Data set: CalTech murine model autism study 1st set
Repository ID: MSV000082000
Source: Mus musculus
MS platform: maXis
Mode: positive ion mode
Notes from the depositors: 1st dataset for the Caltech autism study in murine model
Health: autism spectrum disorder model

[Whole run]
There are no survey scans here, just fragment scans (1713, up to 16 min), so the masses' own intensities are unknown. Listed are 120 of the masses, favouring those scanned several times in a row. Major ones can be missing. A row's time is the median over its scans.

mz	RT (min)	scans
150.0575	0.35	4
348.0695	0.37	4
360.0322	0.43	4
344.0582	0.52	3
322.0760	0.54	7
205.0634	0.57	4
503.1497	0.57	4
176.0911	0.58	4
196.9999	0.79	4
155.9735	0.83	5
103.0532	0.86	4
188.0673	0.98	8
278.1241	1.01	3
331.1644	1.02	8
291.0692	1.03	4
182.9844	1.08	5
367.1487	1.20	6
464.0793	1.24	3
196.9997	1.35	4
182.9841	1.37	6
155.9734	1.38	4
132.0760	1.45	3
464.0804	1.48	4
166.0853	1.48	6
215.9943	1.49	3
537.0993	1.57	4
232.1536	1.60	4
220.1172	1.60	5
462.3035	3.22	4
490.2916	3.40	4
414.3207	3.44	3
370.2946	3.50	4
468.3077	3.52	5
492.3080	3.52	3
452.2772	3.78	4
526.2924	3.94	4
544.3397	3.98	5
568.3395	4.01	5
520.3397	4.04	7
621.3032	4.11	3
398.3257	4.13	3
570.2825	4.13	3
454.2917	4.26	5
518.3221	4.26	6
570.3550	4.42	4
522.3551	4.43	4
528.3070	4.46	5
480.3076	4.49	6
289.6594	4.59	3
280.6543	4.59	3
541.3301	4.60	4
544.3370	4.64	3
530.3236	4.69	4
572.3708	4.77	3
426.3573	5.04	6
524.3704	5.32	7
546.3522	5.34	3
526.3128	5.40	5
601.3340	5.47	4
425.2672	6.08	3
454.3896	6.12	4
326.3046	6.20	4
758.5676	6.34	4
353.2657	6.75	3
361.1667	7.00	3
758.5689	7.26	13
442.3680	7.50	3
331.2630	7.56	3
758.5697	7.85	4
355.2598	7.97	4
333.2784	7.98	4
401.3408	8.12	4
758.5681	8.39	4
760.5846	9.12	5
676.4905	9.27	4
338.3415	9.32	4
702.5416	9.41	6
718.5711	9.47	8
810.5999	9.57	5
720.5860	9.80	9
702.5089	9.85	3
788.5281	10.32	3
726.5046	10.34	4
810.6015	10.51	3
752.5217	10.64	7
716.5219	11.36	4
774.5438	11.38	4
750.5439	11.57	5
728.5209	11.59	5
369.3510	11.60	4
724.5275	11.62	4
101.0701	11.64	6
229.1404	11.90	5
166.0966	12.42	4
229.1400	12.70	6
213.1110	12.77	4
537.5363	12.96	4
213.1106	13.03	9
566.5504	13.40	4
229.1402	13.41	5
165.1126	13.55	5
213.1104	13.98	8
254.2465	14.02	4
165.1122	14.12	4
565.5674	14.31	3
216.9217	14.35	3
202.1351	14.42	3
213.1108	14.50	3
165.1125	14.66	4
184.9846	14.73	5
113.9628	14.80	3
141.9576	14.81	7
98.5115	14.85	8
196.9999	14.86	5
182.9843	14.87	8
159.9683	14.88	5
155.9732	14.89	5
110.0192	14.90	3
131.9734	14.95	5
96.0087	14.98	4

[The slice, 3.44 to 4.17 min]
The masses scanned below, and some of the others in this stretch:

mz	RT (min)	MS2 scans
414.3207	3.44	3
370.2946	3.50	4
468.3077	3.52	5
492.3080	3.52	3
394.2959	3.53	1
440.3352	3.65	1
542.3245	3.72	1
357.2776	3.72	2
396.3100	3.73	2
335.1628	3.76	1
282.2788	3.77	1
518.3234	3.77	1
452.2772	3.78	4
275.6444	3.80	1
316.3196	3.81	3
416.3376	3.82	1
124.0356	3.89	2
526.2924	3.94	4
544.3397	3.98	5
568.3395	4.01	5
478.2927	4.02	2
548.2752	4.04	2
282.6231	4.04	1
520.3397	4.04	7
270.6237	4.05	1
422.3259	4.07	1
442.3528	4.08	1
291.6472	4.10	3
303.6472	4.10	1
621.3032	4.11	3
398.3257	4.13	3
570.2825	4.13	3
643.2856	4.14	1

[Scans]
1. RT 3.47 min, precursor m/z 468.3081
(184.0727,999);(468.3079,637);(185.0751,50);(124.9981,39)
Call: The ion is C22H47NO7P+. Likely class: Glycerophospholipids.
Assigned peaks:
184.0727 = C5H15NO4P+
468.3079 = C22H47NO7P+ (precursor)

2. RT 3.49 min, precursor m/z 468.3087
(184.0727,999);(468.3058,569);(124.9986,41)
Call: The ion is C22H47NO7P+. Likely class: Glycerophospholipids.
Assigned peaks:
124.9986 = C2H6O4P+
184.0727 = C5H15NO4P+
468.3058 = C22H47NO7P+ (precursor)

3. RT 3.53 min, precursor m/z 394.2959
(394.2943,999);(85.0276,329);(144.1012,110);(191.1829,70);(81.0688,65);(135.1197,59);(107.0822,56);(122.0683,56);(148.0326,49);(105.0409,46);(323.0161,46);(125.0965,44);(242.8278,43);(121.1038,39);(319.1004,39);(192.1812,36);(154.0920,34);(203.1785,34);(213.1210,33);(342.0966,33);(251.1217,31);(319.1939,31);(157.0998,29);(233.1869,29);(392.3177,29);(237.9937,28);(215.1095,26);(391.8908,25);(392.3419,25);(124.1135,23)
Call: Low-mass fragments fit 157.0998 C12H13+, 85.0276 C4H5O2+, 81.0688 C6H9+. Tentative formulas, best first: C23H40NO4+ 0.12. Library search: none.

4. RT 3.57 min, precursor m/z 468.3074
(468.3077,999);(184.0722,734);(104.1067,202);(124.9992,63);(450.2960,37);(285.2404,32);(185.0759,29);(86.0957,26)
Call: Lipid: LPC 14:0 (C22H46NO7P, [M+H]+). The spectrum gives chain length, not branching or attachment site.
Assigned peaks:
104.1067 = C5H14NO+
124.9992 = C2H6O4P+
184.0722 = C5H15NO4P+
285.2404 = C17H33O3+ loss of C5H14NO4P
450.2960 = C22H45NO6P+ loss of H2O
468.3077 = C22H47NO7P+ (precursor)

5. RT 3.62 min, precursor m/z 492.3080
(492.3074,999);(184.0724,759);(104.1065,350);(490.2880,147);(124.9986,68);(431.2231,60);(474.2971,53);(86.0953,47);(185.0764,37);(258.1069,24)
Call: Tentatively the lipid LPC 16:2 (C24H46NO7P, [M+H]+).
Assigned peaks:
86.0953 = C5H12N+
104.1065 = C5H14NO+
124.9986 = C2H6O4P+
184.0724 = C5H15NO4P+
474.2971 = C24H45NO6P+ loss of H2O
492.3074 = C24H47NO7P+ (precursor)

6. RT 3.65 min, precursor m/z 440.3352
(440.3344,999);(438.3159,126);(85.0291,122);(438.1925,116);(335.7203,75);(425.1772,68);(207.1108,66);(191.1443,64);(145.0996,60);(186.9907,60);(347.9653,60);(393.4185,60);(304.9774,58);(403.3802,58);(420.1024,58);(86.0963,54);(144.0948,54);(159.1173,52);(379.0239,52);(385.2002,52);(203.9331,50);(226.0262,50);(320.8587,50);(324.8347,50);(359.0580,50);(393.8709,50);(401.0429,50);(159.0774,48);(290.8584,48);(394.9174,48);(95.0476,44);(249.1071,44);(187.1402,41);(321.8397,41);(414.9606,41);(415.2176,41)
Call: Low-mass fragments fit 145.0996 C11H13+, 86.0963 C5H12N+. Possible markers: 86.0963 (leucine or isoleucine immonium). No confident formula. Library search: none.

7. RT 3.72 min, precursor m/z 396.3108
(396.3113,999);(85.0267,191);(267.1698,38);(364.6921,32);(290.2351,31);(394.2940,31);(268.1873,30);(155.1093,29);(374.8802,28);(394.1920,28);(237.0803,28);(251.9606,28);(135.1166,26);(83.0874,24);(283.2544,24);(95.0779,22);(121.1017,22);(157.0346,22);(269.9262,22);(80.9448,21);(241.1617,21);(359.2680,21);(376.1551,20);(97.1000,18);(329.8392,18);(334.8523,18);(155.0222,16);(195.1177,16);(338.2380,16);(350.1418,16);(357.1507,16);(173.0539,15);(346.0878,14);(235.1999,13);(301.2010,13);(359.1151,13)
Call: Best ion formula, uncertain: C23H42NO4+. This scan alone may not settle the call.

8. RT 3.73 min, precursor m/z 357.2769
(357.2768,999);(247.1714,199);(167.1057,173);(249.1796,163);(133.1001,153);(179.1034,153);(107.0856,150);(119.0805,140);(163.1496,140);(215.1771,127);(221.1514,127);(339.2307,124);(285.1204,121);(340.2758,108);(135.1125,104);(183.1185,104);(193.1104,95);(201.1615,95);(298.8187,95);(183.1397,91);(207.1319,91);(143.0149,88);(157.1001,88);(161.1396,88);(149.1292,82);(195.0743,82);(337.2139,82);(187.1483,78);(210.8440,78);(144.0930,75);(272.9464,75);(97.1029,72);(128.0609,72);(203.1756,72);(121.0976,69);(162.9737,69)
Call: Best ion formula, uncertain: C24H37O2+.

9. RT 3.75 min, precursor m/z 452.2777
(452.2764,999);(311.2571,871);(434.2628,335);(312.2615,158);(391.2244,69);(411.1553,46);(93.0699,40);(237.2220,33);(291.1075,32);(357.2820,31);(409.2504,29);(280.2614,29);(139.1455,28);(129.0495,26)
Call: [M+H]+ of LPE 16:1, C21H42NO7P (rule-based lipid annotation).
Assigned peaks:
93.0699 = C7H9+
311.2571 = C19H35O3+ loss of C2H8NO4P
391.2244 = C19H36O6P+ loss of C2H7NO
434.2628 = C21H41NO6P+ loss of H2O
452.2764 = C21H43NO7P+ (precursor)

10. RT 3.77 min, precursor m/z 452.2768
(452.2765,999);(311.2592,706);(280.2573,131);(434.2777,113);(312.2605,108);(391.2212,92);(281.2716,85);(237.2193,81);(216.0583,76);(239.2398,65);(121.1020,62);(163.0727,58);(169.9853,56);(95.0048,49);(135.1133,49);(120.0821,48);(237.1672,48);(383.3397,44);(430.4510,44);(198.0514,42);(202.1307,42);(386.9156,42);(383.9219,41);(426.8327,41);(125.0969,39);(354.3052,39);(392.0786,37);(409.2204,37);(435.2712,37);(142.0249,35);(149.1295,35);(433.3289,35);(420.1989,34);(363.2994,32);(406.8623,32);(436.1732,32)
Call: Fragments are those of a lysophosphatidylethanolamine. Mass fits LPE 16:1, C21H42NO7P, as [M+H]+. Double-bond position and branching are not determined.
Assigned peaks:
142.0249 = C2H9NO4P+
198.0514 = C5H13NO5P+
237.2193 = C16H29O+
391.2212 = C19H36O6P+ loss of C2H7NO
452.2765 = C21H43NO7P+ (precursor)

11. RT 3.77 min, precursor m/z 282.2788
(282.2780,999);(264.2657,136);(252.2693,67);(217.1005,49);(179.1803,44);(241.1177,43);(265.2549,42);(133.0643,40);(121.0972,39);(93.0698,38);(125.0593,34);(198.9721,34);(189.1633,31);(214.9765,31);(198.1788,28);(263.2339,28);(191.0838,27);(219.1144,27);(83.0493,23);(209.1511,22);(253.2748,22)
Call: Best ion formula, uncertain: C18H36NO+. This scan alone may not settle the call.

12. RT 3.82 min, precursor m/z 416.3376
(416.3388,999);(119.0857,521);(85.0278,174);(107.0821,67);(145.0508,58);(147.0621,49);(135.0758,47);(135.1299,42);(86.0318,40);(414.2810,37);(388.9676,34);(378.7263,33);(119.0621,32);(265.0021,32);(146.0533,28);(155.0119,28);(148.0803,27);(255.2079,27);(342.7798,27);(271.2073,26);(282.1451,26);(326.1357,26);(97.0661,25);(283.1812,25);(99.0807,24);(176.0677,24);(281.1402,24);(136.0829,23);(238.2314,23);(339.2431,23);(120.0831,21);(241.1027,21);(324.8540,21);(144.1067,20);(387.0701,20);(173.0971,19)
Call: Low-mass fragments fit 119.0857 C9H11+, 85.0278 C4H5O2+. Tentative formulas, best first: C23H46NO5+ 0.11. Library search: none.

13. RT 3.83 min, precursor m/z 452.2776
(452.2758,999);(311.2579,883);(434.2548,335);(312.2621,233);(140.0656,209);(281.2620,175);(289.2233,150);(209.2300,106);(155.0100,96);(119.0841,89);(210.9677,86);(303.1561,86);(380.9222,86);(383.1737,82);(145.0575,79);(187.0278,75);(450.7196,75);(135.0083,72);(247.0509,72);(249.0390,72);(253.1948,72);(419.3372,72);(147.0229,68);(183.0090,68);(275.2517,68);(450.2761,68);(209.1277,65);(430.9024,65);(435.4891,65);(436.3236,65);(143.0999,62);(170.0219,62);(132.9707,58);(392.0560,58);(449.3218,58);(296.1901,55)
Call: LPE 16:1, C21H42NO7P, [M+H]+; lysophosphatidylethanolamine by its class-specific fragments.
Assigned peaks:
119.0841 = C9H11+
155.0100 = C3H8O5P+
253.1948 = C19H25+
303.1561 = C11H28O7P+ loss of C10H15N
311.2579 = C19H35O3+ loss of C2H8NO4P
452.2758 = C21H43NO7P+ (precursor)

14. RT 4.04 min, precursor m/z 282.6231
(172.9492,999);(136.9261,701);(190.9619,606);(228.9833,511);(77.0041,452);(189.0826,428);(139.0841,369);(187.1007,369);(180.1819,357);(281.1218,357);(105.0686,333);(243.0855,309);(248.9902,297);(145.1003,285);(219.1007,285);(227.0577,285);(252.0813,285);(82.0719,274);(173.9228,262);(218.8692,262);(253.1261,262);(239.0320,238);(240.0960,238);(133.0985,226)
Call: No confident formula. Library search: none.

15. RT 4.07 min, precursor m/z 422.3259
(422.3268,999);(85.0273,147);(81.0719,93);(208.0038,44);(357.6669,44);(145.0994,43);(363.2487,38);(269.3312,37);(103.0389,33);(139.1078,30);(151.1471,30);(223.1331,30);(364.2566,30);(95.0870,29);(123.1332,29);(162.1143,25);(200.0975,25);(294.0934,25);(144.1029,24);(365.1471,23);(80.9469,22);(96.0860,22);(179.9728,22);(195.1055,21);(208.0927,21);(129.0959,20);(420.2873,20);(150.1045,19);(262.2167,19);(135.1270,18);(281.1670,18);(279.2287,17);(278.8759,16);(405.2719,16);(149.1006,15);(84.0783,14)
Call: Best ion formula, uncertain: C25H44NO4+.

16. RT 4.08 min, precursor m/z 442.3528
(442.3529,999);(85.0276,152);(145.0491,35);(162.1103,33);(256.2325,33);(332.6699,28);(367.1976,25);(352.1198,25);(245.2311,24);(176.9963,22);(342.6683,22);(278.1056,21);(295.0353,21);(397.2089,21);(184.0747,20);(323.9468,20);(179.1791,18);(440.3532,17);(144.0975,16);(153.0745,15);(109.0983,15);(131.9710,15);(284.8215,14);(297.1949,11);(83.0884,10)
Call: Best ion formula, uncertain: C25H48NO5+. This scan alone may not settle the call.

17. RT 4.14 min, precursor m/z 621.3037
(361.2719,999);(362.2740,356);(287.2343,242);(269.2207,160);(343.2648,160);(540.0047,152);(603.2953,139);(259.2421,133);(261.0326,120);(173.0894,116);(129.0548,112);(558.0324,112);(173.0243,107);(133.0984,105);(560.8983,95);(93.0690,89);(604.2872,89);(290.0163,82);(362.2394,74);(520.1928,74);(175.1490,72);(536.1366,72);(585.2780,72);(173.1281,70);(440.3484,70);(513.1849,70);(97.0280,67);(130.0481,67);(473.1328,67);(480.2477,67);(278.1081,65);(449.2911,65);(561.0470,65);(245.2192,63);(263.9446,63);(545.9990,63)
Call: Likely the lipid LPI 20:4 (C29H49O12P, [M+H]+). This scan alone may not settle the call.
Assigned peaks:
93.0690 = C7H9+
97.0280 = C5H5O2+
129.0548 = C6H9O3+
259.2421 = C19H31+
287.2343 = C20H31O+
361.2719 = C23H37O3+
585.2780 = C29H46O10P+ loss of 2 H2O

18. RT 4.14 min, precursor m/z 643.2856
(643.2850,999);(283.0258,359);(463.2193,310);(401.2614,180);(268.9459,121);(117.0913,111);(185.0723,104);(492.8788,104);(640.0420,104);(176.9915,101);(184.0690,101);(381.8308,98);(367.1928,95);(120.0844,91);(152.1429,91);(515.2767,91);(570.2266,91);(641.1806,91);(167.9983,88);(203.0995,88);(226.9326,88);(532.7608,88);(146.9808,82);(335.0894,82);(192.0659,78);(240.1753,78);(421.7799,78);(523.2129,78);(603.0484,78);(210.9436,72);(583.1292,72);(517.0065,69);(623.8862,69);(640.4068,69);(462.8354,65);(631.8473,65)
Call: Elutes with scan 17, and the two masses fit one molecule, C29H49O12P, as [M+H]+ there and [M+Na]+ here. That would make the ion C29H49NaO12P+.

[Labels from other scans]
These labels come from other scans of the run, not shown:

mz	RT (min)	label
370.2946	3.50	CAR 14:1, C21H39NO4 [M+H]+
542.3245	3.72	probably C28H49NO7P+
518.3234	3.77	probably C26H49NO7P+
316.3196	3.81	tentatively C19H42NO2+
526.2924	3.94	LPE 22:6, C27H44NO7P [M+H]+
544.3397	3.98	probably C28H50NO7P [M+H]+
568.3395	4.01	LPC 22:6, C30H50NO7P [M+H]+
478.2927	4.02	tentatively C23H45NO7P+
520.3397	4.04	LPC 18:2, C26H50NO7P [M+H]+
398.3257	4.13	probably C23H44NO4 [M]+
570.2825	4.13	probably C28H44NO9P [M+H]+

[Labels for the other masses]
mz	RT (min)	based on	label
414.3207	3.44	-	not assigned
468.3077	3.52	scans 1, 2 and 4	LPC 14:0, C22H46NO7P [M+H]+
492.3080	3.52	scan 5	tentatively LPC 16:2, C24H46NO7P [M+H]+
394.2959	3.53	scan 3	not assigned
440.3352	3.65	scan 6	not assigned
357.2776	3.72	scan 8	tentatively C24H37O2+
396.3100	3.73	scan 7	tentatively C23H42NO4+
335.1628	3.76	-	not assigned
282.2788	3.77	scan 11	tentatively C18H36NO+
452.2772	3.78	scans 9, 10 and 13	LPE 16:1, C21H42NO7P [M+H]+
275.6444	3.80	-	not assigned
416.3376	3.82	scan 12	not assigned
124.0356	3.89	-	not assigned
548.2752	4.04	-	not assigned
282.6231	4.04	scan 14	not assigned
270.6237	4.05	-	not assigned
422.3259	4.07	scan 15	tentatively C25H44NO4+
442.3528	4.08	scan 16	tentatively C25H48NO5+
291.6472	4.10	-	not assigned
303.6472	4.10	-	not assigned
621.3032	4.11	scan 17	likely LPI 20:4, C29H49O12P [M+H]+
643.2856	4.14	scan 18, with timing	probably [M+Na]+ of the molecule that gives 621.3032 (likely LPI 20:4)

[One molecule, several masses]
- At 4.11 min, 2 masses probably come from one molecule, likely LPI 20:4 (C29H49O12P): 621.3032 [M+H]+ and 643.2856 [M+Na]+.